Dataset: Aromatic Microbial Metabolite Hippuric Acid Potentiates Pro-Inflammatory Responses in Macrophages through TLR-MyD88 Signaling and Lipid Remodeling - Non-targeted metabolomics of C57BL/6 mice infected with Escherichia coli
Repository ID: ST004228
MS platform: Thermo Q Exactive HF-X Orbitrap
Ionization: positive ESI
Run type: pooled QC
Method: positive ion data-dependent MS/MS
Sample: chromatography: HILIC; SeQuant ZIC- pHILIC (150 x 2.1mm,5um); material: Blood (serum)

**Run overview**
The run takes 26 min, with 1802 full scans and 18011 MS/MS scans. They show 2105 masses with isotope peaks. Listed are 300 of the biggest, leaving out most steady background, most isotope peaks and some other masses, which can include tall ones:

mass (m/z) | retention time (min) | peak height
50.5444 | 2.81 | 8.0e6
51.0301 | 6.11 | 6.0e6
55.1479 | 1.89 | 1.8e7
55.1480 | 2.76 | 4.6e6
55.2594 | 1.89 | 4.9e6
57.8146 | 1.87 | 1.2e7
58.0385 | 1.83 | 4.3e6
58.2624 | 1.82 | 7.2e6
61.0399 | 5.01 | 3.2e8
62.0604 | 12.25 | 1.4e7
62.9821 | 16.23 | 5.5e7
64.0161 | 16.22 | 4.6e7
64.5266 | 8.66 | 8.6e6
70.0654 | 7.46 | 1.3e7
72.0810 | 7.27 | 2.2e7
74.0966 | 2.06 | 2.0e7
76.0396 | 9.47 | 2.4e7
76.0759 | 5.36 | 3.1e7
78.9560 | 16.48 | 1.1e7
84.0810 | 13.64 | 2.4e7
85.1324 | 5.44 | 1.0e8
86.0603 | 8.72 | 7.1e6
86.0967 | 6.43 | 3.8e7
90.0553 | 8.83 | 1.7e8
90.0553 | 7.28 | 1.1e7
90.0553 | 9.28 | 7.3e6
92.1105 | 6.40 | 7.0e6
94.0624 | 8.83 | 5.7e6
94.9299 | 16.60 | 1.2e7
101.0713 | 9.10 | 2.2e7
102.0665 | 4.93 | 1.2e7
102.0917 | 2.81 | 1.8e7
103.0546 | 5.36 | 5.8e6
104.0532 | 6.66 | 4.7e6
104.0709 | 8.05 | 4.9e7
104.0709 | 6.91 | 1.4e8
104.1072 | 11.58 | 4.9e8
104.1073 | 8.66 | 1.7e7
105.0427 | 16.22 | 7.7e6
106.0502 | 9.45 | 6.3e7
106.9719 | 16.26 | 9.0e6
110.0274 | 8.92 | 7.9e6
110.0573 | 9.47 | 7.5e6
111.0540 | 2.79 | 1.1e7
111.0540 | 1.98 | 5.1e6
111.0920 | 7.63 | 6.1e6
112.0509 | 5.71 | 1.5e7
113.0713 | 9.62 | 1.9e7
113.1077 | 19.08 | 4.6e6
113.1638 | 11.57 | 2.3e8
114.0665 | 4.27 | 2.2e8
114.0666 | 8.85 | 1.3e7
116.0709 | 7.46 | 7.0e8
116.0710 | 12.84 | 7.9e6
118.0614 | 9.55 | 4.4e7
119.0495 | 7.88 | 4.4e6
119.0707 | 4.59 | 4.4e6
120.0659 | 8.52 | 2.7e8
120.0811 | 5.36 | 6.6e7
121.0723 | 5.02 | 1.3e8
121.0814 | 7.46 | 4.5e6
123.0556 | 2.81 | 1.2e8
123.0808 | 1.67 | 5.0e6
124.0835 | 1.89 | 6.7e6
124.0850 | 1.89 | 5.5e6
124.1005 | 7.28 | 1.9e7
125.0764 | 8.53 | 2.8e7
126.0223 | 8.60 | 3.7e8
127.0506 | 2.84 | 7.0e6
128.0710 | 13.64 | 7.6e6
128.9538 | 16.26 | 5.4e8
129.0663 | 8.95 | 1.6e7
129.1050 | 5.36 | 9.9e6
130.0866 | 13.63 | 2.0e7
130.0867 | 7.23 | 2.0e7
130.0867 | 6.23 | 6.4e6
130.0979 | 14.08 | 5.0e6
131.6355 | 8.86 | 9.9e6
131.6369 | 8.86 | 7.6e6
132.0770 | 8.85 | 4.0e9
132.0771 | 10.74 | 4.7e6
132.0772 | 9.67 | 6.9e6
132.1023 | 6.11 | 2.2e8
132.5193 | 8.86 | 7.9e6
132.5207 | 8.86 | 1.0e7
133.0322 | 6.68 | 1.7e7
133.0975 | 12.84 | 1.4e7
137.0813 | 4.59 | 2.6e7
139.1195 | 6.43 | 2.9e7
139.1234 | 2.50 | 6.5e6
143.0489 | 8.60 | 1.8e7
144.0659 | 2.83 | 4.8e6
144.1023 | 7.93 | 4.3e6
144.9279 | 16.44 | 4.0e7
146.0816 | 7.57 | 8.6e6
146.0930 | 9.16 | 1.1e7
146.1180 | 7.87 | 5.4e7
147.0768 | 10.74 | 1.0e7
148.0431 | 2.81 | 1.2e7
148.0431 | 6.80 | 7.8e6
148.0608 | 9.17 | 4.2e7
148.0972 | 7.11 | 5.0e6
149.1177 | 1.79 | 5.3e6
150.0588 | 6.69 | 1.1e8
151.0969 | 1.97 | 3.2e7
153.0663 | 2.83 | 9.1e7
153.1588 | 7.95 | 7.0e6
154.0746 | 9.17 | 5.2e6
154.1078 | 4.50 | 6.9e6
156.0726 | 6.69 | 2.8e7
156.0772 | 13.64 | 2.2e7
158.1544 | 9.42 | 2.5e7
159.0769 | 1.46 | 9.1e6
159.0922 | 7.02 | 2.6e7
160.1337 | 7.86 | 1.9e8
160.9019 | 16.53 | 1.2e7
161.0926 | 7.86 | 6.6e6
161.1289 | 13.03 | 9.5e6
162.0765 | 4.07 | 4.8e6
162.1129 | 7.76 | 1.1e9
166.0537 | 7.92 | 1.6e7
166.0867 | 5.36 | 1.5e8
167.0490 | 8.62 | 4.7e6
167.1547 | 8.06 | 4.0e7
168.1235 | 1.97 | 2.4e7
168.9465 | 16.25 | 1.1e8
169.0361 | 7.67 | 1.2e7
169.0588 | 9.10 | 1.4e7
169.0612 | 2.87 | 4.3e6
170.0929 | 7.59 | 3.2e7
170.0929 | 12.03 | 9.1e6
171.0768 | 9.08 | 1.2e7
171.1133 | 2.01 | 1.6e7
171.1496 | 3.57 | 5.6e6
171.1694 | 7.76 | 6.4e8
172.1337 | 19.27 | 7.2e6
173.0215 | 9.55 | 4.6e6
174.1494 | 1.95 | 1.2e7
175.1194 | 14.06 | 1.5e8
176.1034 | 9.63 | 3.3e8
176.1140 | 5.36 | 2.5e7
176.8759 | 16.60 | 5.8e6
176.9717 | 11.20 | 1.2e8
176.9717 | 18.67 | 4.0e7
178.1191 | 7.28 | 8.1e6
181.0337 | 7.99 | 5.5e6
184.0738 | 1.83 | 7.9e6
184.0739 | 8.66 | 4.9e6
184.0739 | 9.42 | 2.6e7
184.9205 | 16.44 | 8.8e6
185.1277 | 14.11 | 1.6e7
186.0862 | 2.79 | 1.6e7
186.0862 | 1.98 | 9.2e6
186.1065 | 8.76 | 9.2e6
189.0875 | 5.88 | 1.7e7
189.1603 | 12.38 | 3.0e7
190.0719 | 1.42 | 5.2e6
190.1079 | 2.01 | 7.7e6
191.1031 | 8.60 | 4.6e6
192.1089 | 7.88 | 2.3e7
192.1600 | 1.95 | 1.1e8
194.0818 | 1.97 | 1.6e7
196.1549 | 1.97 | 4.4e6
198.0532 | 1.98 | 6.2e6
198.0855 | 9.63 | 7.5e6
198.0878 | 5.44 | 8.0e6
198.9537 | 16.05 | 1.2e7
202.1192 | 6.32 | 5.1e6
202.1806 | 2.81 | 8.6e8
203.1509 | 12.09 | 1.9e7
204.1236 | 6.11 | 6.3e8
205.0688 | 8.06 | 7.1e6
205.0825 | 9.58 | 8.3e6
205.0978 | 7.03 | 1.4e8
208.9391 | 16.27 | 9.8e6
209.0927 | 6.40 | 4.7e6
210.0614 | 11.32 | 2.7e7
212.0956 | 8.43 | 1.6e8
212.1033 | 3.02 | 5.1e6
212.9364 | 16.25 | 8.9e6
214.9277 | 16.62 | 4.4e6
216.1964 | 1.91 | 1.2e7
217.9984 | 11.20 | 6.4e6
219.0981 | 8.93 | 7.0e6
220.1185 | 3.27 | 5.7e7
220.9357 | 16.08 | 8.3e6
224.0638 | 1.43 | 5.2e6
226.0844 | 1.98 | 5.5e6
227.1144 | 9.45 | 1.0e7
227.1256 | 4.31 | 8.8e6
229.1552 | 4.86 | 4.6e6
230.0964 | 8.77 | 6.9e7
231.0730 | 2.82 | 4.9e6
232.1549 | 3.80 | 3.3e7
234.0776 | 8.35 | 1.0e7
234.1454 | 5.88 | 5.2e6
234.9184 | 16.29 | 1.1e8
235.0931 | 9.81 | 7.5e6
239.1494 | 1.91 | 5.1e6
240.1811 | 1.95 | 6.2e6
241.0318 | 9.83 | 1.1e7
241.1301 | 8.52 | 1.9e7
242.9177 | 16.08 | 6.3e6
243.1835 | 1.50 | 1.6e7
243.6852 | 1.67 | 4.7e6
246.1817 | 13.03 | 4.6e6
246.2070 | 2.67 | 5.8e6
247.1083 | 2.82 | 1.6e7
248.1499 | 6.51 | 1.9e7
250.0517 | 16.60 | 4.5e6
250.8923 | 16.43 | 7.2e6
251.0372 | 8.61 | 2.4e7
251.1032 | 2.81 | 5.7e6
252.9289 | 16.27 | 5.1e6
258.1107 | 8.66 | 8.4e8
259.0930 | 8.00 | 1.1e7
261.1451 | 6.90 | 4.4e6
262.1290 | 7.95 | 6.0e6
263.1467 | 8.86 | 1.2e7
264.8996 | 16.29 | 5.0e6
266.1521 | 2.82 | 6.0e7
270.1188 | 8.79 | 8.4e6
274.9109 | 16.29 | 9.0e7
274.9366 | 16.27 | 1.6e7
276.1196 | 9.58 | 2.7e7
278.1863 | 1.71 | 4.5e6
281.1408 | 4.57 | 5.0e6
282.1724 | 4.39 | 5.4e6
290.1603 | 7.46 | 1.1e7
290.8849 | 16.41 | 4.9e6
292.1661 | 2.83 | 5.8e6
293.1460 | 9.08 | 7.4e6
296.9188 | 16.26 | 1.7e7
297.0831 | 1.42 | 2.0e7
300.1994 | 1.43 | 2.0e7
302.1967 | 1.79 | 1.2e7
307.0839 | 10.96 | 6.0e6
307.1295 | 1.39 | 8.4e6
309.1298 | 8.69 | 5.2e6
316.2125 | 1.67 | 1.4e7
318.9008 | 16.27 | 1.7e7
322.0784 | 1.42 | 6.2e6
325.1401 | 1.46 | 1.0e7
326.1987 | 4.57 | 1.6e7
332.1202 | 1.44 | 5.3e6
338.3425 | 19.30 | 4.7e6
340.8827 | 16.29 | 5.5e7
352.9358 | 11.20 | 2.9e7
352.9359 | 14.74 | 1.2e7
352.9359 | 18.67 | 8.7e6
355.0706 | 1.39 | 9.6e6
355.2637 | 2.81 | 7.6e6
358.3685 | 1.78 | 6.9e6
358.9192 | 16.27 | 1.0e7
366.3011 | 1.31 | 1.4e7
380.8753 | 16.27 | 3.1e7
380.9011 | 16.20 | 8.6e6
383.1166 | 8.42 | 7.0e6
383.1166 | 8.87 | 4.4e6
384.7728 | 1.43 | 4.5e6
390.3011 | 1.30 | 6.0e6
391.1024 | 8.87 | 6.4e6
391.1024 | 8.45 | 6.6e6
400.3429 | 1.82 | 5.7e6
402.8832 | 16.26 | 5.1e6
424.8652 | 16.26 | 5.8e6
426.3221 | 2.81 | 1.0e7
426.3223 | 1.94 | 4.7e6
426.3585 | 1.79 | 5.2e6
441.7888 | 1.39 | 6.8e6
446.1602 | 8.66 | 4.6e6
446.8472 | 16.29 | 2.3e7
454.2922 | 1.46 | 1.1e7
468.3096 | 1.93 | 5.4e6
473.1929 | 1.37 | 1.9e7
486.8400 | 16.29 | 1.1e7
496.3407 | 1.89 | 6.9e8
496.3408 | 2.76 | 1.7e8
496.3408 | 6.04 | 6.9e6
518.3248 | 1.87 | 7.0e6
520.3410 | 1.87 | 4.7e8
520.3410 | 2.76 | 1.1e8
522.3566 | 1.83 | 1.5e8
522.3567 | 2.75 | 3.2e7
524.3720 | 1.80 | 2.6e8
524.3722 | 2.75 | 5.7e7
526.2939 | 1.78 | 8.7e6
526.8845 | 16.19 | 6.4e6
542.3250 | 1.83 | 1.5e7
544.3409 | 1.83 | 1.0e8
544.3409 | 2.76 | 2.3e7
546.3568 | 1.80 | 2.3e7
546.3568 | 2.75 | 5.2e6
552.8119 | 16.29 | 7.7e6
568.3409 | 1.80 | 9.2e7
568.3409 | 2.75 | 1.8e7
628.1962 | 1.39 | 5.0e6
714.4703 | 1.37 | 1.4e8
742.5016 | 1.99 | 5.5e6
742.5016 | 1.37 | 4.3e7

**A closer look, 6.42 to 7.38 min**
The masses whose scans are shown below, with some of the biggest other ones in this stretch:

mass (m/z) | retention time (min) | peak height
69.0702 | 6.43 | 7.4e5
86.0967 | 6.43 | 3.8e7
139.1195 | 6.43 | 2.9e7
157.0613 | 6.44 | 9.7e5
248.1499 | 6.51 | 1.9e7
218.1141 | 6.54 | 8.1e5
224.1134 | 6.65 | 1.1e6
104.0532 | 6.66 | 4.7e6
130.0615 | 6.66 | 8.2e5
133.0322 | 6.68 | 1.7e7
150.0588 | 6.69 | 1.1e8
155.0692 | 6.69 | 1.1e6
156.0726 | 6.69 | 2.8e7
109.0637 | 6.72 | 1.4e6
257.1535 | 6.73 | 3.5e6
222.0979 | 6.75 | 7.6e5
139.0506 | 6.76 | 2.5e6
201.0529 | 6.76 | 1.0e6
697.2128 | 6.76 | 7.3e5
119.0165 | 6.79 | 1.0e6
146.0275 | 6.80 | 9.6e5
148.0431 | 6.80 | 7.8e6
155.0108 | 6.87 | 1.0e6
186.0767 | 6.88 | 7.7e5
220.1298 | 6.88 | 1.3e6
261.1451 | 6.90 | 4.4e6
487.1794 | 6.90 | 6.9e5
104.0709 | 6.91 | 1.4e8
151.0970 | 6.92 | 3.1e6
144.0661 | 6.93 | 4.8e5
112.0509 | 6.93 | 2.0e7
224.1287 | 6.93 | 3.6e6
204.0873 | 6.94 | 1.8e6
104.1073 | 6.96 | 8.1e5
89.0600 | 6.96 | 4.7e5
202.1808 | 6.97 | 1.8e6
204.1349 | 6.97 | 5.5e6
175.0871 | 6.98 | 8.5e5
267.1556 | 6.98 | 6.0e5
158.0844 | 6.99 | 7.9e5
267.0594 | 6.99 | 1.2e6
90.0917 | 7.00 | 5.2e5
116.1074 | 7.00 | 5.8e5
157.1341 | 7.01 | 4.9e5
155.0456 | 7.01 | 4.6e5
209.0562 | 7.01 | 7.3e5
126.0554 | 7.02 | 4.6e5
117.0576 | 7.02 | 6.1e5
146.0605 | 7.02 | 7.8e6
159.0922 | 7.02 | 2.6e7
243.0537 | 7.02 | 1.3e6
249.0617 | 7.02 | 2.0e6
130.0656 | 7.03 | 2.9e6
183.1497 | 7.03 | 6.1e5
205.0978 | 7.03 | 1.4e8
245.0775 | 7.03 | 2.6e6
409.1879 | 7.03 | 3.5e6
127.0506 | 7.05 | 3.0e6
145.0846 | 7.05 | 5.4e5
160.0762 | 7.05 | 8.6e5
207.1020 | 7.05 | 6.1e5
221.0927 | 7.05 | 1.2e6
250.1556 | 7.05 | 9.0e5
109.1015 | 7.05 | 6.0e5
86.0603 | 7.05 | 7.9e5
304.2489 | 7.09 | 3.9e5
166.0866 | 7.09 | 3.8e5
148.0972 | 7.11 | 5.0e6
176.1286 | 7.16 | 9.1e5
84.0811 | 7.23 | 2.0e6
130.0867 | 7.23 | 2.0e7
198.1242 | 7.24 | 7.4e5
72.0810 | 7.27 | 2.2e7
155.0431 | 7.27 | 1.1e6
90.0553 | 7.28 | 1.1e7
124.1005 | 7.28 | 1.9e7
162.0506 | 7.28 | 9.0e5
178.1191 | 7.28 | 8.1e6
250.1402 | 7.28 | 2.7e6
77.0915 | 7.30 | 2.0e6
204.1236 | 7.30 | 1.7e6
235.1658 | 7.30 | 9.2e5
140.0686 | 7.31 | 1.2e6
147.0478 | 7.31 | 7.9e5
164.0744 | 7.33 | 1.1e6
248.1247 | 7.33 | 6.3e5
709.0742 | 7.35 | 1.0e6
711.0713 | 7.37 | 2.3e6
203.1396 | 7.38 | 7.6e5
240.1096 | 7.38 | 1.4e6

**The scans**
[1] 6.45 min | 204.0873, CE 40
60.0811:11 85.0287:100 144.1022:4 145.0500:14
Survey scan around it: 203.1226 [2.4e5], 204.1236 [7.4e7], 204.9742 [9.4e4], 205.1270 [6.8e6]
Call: The ion is C8H14NO5+.
Peaks: 60.0811 C3H10N+; 85.0287 C4H5O2+; 145.0500 C6H9O4+ (C2H5NO lost)

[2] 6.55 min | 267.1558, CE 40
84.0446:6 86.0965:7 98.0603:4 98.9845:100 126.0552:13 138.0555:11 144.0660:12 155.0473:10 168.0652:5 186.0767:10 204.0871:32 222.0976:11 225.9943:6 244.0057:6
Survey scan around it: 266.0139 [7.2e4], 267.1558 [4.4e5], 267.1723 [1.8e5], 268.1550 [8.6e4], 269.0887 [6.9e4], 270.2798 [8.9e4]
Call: Precursor loses C2H7N to 222.0976. By mass alone: 86.0965 C5H12N+. Formula: undetermined. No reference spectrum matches.

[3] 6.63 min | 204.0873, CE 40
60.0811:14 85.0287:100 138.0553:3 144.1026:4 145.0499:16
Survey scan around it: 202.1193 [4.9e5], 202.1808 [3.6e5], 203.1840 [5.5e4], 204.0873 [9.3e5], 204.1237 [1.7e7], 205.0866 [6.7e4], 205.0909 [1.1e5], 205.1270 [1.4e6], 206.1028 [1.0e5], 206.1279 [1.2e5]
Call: The ion is C8H14NO5+.
Peaks: 60.0811 C3H10N+; 85.0287 C4H5O2+; 145.0499 C6H9O4+ (C2H5NO lost)

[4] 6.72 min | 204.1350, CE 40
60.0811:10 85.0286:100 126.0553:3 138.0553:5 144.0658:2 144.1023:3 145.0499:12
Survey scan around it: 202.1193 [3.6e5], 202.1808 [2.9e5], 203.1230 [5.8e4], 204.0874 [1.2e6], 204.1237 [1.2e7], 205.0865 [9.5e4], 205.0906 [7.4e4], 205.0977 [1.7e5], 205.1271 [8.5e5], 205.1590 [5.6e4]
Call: Tentative composition C8H18N3O3+. The spectrum may be mixed.
Peaks: 60.0811 C3H10N+; 85.0286 C4H5O2+

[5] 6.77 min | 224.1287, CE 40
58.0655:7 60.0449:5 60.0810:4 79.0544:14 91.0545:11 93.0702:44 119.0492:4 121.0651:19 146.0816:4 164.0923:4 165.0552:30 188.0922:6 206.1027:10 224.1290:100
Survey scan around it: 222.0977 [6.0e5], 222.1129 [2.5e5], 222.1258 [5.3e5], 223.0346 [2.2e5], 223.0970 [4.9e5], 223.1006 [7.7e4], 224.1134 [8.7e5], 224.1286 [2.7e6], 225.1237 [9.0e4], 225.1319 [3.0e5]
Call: The ion is C12H18NO3+.
Peaks: 58.0655 C3H8N+; 60.0449 C2H6NO+; 60.0810 C3H10N+; 79.0544 C6H7+; 91.0545 C7H7+; 93.0702 C7H9+; 119.0492 C8H7O+; 121.0651 C8H9O+; 146.0816 C6H12NO3+ (C6H6 lost); 165.0552 C9H9O3+ (C3H9N lost); 224.1290 C12H18NO3+ (precursor)
Chance of each structure for C12H18NO3 [M]+: tyrosine betaine, C[N+](C)(C)C(Cc1ccc(O)cc1)C(=O)O, p=10%; C[N+](C)(C)CC(OC(=O)O)c1ccccc1 (in silico), p=5%; something else, p=85%

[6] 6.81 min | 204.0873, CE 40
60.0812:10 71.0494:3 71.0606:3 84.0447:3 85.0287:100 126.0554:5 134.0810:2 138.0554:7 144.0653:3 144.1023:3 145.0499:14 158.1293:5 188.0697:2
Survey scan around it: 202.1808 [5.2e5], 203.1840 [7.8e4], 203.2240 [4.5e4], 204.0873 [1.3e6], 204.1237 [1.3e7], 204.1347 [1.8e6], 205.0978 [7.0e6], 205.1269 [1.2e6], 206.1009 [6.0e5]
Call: The ion is C8H14NO5+.
Peaks: 60.0812 C3H10N+; 85.0287 C4H5O2+; 126.0554 C6H8NO2+ (C2H6O3 lost); 138.0554 C7H8NO2+; 145.0499 C6H9O4+ (C2H5NO lost)

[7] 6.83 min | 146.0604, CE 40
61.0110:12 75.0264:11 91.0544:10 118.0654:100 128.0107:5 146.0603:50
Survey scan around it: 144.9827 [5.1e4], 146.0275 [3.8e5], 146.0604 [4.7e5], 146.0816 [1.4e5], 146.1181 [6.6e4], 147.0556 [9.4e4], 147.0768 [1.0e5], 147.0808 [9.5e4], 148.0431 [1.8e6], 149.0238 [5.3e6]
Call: The ion is C9H8NO+. Possibly formed in the source.
Peaks: 91.0544 C7H7+ (C2HNO lost); 118.0654 C8H8N+ (CO lost); 146.0603 C9H8NO+ (precursor)

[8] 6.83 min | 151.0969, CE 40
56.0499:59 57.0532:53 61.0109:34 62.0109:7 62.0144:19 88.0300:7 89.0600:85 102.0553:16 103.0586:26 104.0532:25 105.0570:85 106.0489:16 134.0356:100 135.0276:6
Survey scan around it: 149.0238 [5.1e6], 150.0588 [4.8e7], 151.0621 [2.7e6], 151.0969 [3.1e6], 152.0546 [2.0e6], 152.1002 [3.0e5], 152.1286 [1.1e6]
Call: The ion is C6H15O4+. Some main peaks are unassigned, so the spectrum may be mixed. The spectrum may be mixed.

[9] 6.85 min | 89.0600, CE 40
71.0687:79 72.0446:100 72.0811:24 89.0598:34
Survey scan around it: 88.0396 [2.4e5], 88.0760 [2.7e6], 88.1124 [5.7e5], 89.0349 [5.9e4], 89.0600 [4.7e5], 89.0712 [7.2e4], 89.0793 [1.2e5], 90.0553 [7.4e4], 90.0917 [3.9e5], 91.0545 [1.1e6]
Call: Tentative composition C4H9O2+. Possibly formed in the source.

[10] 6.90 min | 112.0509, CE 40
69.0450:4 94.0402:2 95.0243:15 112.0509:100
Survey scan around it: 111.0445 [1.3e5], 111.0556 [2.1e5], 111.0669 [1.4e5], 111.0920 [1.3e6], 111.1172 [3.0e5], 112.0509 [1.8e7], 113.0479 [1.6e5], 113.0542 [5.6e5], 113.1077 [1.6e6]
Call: [M+H]+ of C4H5N3O; probably Cytosine, N=c1ccnc(O)[nH]1 or a near isomer. Likely class: Diazines.
Peaks: 69.0450 C3H5N2+ (HNCO lost); 94.0402 C4H4N3+ (H2O lost); 95.0243 C4H3N2O+ (NH3 lost); 112.0509 C4H6N3O+ (precursor)
Chance of each structure for C4H5N3O [M+H]+: Cytosine, N=c1ccnc(O)[nH]1, p=45%; something else, p=55%

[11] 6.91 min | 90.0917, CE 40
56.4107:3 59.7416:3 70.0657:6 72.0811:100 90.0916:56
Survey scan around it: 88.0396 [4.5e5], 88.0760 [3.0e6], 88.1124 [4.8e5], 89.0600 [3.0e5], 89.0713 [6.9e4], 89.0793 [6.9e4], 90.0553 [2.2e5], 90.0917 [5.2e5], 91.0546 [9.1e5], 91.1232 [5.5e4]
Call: The ion is C4H12NO+. Likely class: Organonitrogen compounds. Possibly formed in the source.
Peaks: 72.0811 C4H10N+ (H2O lost); 90.0916 C4H12NO+ (precursor)

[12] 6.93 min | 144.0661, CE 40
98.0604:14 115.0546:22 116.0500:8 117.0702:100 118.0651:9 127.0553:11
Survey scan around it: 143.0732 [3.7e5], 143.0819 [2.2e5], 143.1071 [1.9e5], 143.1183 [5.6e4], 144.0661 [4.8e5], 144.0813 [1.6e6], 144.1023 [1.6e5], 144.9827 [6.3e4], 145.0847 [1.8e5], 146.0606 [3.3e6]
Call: Tentative composition C6H10NO3+. A better scan would help confirm this. The spectrum may be mixed.

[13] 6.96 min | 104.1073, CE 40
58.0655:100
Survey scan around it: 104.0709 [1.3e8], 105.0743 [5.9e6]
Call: The ion is C5H14NO+. This ion alone may not settle the call. The spectrum may be mixed.
Peaks: 58.0655 C3H8N+ (C2H6O lost)

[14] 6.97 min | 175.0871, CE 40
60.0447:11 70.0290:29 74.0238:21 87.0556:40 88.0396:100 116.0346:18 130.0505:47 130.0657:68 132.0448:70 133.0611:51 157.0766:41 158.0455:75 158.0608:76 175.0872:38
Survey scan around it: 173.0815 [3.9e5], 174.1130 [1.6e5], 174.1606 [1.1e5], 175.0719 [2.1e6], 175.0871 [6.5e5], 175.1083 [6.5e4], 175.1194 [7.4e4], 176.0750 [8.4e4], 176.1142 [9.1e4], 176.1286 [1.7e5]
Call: Tentative composition C10H11N2O+. Possibly formed in the source. The spectrum may be mixed.
Peaks: 60.0447 C2H6NO+; 70.0290 C3H4NO+; 87.0556 C3H7N2O+ (C7H4 lost); 130.0657 C9H8N+ (CH3NO lost); 132.0448 C8H6NO+ (C2H5N lost); 157.0766 C10H9N2+ (H2O lost); 158.0608 C10H8NO+ (NH3 lost); 175.0872 C10H11N2O+ (precursor)

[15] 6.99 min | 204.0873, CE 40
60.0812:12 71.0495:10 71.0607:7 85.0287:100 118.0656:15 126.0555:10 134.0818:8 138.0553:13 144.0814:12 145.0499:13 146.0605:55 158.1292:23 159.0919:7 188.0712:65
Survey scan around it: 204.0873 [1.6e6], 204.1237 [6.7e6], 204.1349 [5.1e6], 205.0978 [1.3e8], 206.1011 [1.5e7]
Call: By mass alone: 145.0499 C6H9O4+, 138.0553 C7H8NO2+, 134.0818 C5H12NO3+, 126.0555 C6H8NO2+, 85.0287 C4H5O2+, 71.0607 C3H7N2+, 71.0495 C4H7O+, 60.0812 C3H10N+. Commonly read as 85.0287 (the acylcarnitine marker), though other structures fit. Formula: undetermined. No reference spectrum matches. The spectrum may be mixed.

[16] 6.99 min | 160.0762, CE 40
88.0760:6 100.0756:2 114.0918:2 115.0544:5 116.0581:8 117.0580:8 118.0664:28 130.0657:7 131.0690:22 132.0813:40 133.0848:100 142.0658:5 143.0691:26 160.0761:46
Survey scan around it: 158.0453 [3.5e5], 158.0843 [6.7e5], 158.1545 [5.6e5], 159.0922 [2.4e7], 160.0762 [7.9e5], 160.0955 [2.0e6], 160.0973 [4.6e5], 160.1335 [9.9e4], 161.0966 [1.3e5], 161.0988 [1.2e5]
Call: Ion C10H10NO+, likely [M+H]+ of C10H9NO; structure open. The spectrum may be mixed.

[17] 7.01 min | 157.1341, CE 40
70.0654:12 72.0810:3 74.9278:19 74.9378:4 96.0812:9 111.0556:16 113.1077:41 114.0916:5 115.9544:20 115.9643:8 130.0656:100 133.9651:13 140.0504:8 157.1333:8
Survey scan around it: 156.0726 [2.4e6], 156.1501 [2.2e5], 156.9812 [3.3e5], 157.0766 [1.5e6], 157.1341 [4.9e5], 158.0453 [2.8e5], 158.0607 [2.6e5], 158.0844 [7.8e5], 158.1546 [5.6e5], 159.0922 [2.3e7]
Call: Tentative composition C8H17N2O+. This ion alone may not settle the call. The spectrum may be mixed.

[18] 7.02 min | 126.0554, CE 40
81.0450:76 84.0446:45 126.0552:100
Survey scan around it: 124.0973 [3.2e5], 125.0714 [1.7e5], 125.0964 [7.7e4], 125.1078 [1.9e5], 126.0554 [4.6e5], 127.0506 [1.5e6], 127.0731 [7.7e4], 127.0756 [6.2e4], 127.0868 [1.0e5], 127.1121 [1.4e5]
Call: The ion is C6H8NO2+. A better scan would help confirm this.

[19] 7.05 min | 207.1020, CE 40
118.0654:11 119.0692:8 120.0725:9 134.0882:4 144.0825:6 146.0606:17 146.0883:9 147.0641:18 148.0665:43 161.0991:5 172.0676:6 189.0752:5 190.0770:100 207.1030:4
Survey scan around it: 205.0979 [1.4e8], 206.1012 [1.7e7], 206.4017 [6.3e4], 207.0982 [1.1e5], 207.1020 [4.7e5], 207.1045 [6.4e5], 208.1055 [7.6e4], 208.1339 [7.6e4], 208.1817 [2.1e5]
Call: The ion is C12H15O3+. This ion alone may not settle the call.

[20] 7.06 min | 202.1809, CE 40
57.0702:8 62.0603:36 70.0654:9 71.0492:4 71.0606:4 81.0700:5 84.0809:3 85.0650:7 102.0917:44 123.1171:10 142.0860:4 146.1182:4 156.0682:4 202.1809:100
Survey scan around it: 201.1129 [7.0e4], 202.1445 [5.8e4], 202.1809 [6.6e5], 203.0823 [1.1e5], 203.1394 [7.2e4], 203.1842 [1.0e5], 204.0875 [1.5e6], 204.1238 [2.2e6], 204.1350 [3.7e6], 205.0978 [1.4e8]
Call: Level 3: C11H23NO2 | [M+H]+ | 4-Hydroxy-1-(2-hydroxyethyl)-2,2,6,6-tetramethylpiperidine or isomer | CC1(C)CC(O)CC(C)(C)N1CCO.
Peaks: 57.0702 C4H9+; 62.0603 C2H8NO+; 81.0700 C6H9+; 84.0809 C5H10N+; 85.0650 C5H9O+; 102.0917 C5H12NO+; 123.1171 C9H15+; 146.1182 C7H16NO2+ (C4H8 lost); 202.1809 C11H24NO2+ (precursor)

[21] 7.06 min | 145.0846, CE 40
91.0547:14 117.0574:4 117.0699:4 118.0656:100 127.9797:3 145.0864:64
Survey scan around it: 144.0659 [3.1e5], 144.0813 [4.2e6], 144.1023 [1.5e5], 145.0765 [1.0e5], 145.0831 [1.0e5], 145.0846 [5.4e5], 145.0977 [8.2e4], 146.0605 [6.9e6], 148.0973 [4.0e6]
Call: The ion is C10H10N+. What was isolated is the M+1 isotope of that ion.

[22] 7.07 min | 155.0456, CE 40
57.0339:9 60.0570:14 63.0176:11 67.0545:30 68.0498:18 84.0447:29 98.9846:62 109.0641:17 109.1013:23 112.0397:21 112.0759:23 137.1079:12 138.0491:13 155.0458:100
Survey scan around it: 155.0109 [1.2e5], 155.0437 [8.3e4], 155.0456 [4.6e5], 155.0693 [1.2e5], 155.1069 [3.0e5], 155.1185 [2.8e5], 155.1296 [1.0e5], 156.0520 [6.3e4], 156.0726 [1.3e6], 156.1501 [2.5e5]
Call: Tentative composition C6H7N2O3+. The spectrum may be mixed.

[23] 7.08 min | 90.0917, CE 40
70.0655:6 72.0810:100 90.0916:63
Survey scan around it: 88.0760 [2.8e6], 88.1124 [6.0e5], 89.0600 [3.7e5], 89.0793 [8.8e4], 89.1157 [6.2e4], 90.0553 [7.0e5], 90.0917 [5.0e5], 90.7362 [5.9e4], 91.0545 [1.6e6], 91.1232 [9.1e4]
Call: The ion is C4H12NO+. Likely class: Organonitrogen compounds. Possibly formed in the source.
Peaks: 72.0810 C4H10N+ (H2O lost); 90.0916 C4H12NO+ (precursor)

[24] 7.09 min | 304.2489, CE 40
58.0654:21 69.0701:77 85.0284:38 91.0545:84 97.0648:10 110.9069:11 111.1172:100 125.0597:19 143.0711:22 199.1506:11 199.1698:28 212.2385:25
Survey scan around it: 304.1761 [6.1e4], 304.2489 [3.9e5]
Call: The ion is C16H34NO4+.
Peaks: 69.0701 C5H9+; 85.0284 C4H5O2+; 91.0545 C7H7+; 97.0648 C6H9O+; 111.1172 C8H15+; 125.0597 C7H9O2+; 143.0711 C7H11O3+; 199.1698 C12H23O2+; 212.2385 C14H30N+ (C2H4O4 lost)

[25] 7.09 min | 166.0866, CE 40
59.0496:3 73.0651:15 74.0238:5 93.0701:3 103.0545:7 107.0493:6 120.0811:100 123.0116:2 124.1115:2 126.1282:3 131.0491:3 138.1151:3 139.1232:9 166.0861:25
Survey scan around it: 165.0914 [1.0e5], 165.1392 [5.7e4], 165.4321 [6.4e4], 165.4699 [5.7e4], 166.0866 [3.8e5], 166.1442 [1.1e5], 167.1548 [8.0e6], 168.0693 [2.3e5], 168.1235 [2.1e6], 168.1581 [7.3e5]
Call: The ion is C9H12NO2+.
Peaks: 73.0651 C4H9O+ (C5H3NO lost); 74.0238 C2H4NO2+ (C7H8 lost); 103.0545 C8H7+ (CH5NO2 lost); 107.0493 C7H7O+ (C2H5NO lost); 120.0811 C8H10N+ (CH2O2 lost); 166.0861 C9H12NO2+ (precursor)

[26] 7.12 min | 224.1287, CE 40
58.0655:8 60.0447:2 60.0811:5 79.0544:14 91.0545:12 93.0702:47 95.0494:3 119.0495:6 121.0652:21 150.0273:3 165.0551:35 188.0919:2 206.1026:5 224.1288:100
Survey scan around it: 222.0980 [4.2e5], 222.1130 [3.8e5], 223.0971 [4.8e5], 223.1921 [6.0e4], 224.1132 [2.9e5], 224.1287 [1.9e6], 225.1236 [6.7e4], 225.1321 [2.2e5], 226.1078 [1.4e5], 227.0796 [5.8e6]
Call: The ion is C12H18NO3+.
Peaks: 58.0655 C3H8N+; 60.0447 C2H6NO+; 60.0811 C3H10N+; 79.0544 C6H7+; 91.0545 C7H7+; 93.0702 C7H9+; 95.0494 C6H7O+; 119.0495 C8H7O+; 121.0652 C8H9O+; 165.0551 C9H9O3+ (C3H9N lost); 224.1288 C12H18NO3+ (precursor)
Chance of each structure for C12H18NO3 [M]+: tyrosine betaine, C[N+](C)(C)C(Cc1ccc(O)cc1)C(=O)O, p=10%; C[N+](C)(C)CC(OC(=O)O)c1ccccc1 (in silico), p=5%; something else, p=85%

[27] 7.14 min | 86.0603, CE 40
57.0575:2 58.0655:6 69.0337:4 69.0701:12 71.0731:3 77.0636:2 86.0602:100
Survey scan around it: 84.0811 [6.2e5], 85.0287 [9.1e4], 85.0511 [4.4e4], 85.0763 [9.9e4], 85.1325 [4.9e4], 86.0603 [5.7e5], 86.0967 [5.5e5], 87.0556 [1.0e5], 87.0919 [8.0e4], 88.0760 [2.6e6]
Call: Ion C4H8NO+, likely [M+H]+ of C4H7NO; structure open.

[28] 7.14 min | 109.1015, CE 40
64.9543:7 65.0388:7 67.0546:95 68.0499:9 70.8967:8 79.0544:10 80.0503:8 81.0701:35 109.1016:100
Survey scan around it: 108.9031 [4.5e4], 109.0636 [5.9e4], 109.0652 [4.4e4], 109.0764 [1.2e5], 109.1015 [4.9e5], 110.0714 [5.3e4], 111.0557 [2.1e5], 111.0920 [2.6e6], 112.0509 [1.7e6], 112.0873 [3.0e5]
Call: The ion is C8H13+.
Peaks: 65.0388 C5H5+ (C3H8 lost); 67.0546 C5H7+ (C3H6 lost); 79.0544 C6H7+ (C2H6 lost); 81.0701 C6H9+ (C2H4 lost); 109.1016 C8H13+ (precursor)

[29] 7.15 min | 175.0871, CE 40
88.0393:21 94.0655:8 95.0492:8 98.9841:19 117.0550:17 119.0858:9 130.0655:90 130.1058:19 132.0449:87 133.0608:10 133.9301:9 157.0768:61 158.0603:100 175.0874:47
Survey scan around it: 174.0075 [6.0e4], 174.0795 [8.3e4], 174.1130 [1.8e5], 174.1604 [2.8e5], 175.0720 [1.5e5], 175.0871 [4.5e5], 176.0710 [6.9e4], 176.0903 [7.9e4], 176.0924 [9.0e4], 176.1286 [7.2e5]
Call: The ion is C10H11N2O+. Possibly formed in the source.
Peaks: 94.0655 C6H8N+ (C4H3NO lost); 95.0492 C6H7O+ (C4H4N2 lost); 119.0858 C9H11+ (CN2O lost); 130.0655 C9H8N+ (CH3NO lost); 132.0449 C8H6NO+ (C2H5N lost); 157.0768 C10H9N2+ (H2O lost); 158.0603 C10H8NO+ (NH3 lost); 175.0874 C10H11N2O+ (precursor)

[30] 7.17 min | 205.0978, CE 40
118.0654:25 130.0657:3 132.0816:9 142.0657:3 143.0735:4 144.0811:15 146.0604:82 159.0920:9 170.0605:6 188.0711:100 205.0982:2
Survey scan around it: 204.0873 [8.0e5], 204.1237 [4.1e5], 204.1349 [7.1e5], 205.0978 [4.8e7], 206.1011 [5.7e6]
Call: [M+H]+, C11H12N2O2, NC(Cc1c[nH]c2ccccc12)C(=O)O, Tryptophan [level 2] The spectrum does not separate it from O=C(O)CNCc1c[nH]c2ccccc12.
Peaks: 118.0654 C8H8N+ (C3H5NO2 lost); 130.0657 C9H8N+ (C2H5NO2 lost); 132.0816 C9H10N+ (C2H3NO2 lost); 142.0657 C10H8N+ (CH5NO2 lost); 144.0811 C10H10N+ (CH3NO2 lost); 146.0604 C9H8NO+ (C2H5NO lost); 159.0920 C10H11N2+ (CH2O2 lost); 170.0605 C11H8NO+ (H2O + NH3 lost); 188.0711 C11H10NO2+ (NH3 lost); 205.0982 C11H13N2O2+ (precursor)

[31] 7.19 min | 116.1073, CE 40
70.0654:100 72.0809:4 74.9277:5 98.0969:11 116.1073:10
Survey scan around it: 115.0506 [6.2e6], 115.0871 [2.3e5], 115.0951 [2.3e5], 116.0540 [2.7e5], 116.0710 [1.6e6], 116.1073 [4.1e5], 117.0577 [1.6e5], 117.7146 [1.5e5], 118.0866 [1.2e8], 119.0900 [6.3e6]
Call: The ion is C6H14NO+.
Peaks: 70.0654 C4H8N+ (C2H6O lost); 98.0969 C6H12N+ (H2O lost); 116.1073 C6H14NO+ (precursor)

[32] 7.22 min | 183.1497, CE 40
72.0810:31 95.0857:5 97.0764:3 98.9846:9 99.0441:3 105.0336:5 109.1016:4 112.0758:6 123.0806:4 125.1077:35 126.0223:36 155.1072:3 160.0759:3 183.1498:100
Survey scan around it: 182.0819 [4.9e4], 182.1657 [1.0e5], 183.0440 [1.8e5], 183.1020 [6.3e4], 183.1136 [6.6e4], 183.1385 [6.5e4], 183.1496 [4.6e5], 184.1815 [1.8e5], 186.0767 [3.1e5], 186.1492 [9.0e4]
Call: Tentative composition C10H19N2O+.
Peaks: 72.0810 C4H10N+; 95.0857 C7H11+ (C3H8N2O lost); 97.0764 C5H9N2+ (C5H10O lost); 109.1016 C8H13+ (C2H6N2O lost); 112.0758 C6H10NO+ (C4H9N lost); 123.0806 C8H11O+ (C2H8N2 lost); 125.1077 C7H13N2+ (C3H6O lost); 183.1498 C10H19N2O+ (precursor)

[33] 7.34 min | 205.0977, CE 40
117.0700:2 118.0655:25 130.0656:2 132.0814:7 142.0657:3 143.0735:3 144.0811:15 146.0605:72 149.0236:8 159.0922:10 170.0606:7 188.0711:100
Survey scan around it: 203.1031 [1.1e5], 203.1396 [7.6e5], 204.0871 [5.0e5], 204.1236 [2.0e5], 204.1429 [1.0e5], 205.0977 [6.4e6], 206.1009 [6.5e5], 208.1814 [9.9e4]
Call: Tryptophan, C11H12N2O2, [M+H]+, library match (level 2). SMILES NC(Cc1c[nH]c2ccccc12)C(=O)O Ambiguous: O=C(O)CNCc1c[nH]c2ccccc12 fits too.
Peaks: 117.0700 C9H9+ (C2H4N2O2 lost); 118.0655 C8H8N+ (C3H5NO2 lost); 130.0656 C9H8N+ (C2H5NO2 lost); 132.0814 C9H10N+ (C2H3NO2 lost); 142.0657 C10H8N+ (CH5NO2 lost); 144.0811 C10H10N+ (CH3NO2 lost); 146.0605 C9H8NO+ (C2H5NO lost); 159.0922 C10H11N2+ (CH2O2 lost); 170.0606 C11H8NO+ (H2O + NH3 lost); 188.0711 C11H10NO2+ (NH3 lost)

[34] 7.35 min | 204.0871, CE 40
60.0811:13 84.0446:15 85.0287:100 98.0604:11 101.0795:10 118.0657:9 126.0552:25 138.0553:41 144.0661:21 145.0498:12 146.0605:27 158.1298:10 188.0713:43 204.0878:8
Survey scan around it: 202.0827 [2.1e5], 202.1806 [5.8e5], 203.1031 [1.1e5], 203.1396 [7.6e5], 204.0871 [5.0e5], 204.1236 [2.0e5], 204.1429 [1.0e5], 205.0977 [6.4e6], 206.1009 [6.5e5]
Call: The ion is C8H14NO5+.
Peaks: 60.0811 C3H10N+; 84.0446 C4H6NO+; 85.0287 C4H5O2+; 98.0604 C5H8NO+; 126.0552 C6H8NO2+ (C2H6O3 lost); 138.0553 C7H8NO2+; 144.0661 C6H10NO3+ (C2H4O2 lost); 145.0498 C6H9O4+ (C2H5NO lost); 204.0878 C8H14NO5+ (precursor)

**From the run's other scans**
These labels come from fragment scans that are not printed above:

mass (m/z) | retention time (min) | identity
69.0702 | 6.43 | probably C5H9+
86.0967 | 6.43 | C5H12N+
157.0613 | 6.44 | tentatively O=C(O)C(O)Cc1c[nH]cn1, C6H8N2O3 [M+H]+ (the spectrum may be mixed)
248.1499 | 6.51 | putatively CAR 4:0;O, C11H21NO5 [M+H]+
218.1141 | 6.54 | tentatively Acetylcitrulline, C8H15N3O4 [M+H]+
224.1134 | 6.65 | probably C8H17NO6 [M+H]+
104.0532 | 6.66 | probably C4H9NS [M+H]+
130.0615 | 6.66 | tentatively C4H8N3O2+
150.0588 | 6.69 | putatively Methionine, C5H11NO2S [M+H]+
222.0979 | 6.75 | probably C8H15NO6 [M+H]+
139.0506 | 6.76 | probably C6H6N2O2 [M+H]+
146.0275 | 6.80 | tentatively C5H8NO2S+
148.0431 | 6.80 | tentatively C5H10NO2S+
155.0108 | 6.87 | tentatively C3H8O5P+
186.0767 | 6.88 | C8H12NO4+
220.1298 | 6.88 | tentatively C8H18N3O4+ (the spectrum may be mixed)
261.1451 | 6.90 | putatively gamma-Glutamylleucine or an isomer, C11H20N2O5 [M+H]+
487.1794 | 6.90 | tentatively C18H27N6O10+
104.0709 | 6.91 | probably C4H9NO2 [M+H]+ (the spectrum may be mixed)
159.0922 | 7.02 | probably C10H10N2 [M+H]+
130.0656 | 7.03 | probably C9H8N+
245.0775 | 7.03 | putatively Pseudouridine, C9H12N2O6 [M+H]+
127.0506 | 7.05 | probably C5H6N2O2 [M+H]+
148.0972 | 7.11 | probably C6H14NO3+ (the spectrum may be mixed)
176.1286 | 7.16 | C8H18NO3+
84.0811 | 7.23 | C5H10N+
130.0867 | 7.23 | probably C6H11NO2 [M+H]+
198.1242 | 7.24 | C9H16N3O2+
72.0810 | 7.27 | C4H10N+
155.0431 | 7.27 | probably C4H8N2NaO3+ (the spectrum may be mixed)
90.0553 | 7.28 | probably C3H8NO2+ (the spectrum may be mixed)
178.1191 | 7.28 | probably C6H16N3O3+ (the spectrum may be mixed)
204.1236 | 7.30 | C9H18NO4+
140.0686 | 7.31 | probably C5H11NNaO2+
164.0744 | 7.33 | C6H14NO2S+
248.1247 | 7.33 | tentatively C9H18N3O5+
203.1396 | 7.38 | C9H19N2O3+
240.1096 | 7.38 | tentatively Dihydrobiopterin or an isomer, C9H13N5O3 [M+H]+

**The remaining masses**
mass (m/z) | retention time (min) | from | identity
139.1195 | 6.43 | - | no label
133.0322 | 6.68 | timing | probably [M+H-NH3]+ of the molecule that gives 150.0588 (putatively Methionine)
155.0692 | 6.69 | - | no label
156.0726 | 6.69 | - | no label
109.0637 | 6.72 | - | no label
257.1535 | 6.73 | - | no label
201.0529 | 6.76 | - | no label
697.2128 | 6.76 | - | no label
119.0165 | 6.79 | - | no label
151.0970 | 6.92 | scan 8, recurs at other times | probably C6H15O4+ (the spectrum may be mixed) (perhaps background, or a peak's tail)
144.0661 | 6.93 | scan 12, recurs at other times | tentatively C6H10NO3+ (the spectrum may be mixed) (perhaps background, or a peak's tail)
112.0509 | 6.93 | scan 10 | likely Cytosine or an isomer, C4H5N3O [M+H]+
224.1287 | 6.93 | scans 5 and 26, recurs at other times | C12H18NO3+ (perhaps background, or a peak's tail)
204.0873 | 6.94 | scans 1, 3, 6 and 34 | C8H14NO5+
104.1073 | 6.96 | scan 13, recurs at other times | probably C5H14NO+ (the spectrum may be mixed) (perhaps background, or a peak's tail)
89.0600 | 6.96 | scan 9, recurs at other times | tentatively C4H9O2+ (perhaps background, or a peak's tail)
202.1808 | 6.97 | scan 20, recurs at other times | tentatively 4-Hydroxy-1-(2-hydroxyethyl)-2,2,6,6-tetramethylpiperidine or an isomer, C11H23NO2 [M+H]+, usually a lab contaminant (perhaps background, or a peak's tail)
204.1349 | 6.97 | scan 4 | tentatively C8H18N3O3+ (the spectrum may be mixed)
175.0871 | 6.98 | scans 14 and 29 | tentatively C10H11N2O+ (the spectrum may be mixed)
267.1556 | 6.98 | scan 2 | no label
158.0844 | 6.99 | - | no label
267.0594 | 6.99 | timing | probably [M+Na]+ of the molecule that gives 245.0775 (putatively Pseudouridine)
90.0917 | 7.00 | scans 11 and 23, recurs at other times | C4H12NO+ (perhaps background, or a peak's tail)
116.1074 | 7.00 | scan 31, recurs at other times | C6H14NO+ (perhaps background, or a peak's tail)
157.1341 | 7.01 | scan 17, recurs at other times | tentatively C8H17N2O+ (the spectrum may be mixed) (perhaps background, or a peak's tail)
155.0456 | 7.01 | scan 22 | tentatively C6H7N2O3+ (the spectrum may be mixed)
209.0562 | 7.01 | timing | probably [M+H-2H2O]+ of the molecule that gives 245.0775 (putatively Pseudouridine)
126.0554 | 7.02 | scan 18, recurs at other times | probably C6H8NO2+ (perhaps background, or a peak's tail)
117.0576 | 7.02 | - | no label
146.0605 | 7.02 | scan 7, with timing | C9H8NO+, probably an in-source fragment of the molecule that gives 205.0978 (putatively Tryptophan or an isomer)
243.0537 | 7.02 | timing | probably [M+K]+ of the molecule that gives 205.0978 (putatively Tryptophan or an isomer)
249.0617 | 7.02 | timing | probably [M+2Na-H]+ of the molecule that gives 205.0978 (putatively Tryptophan or an isomer)
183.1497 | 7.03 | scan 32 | tentatively C10H19N2O+
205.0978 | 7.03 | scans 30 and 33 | putatively Tryptophan or an isomer, C11H12N2O2 [M+H]+
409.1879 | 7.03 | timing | probably [2M+H]+ of the molecule that gives 205.0978 (putatively Tryptophan or an isomer)
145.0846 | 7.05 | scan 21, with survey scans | probably an isotope peak of 144.0813
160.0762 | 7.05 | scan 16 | probably C10H9NO [M+H]+ (the spectrum may be mixed)
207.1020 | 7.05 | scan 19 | probably C12H15O3+
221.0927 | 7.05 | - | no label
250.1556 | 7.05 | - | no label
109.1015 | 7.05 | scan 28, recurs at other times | C8H13+ (perhaps background, or a peak's tail)
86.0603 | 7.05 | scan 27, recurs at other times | probably C4H7NO [M+H]+ (perhaps background, or a peak's tail)
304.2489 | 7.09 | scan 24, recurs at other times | C16H34NO4+ (perhaps background, or a peak's tail)
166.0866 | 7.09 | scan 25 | C9H12NO2+
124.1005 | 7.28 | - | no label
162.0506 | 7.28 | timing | probably [M+2Na-H]+ of the molecule that gives 140.0686 (C5H11NO2)
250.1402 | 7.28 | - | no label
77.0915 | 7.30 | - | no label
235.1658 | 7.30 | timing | probably [2M+H]+ of the molecule that gives 140.0686 (C5H11NO2)
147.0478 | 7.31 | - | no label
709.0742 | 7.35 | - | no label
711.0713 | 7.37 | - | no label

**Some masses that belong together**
- At 6.69 min, 2 masses probably come from one molecule, putatively Methionine (C5H11NO2S): 150.0588 [M+H]+ and 133.0322 [M+H-NH3]+.
- At 7.03 min, 5 masses probably come from one molecule, putatively Tryptophan or an isomer (C11H12N2O2): 205.0978 [M+H]+, 243.0537 [M+K]+, 249.0617 [M+2Na-H]+, 409.1879 [2M+H]+ and 146.0605 fragment.
- At 7.03 min, 3 masses probably come from one molecule, putatively Pseudouridine (C9H12N2O6): 245.0775 [M+H]+, 267.0594 [M+Na]+ and 209.0562 [M+H-2H2O]+.
- At 7.31 min, 3 masses probably come from one molecule, C5H11NO2: 140.0686 [M+Na]+, 162.0506 [M+2Na-H]+ and 235.1658 [2M+H]+.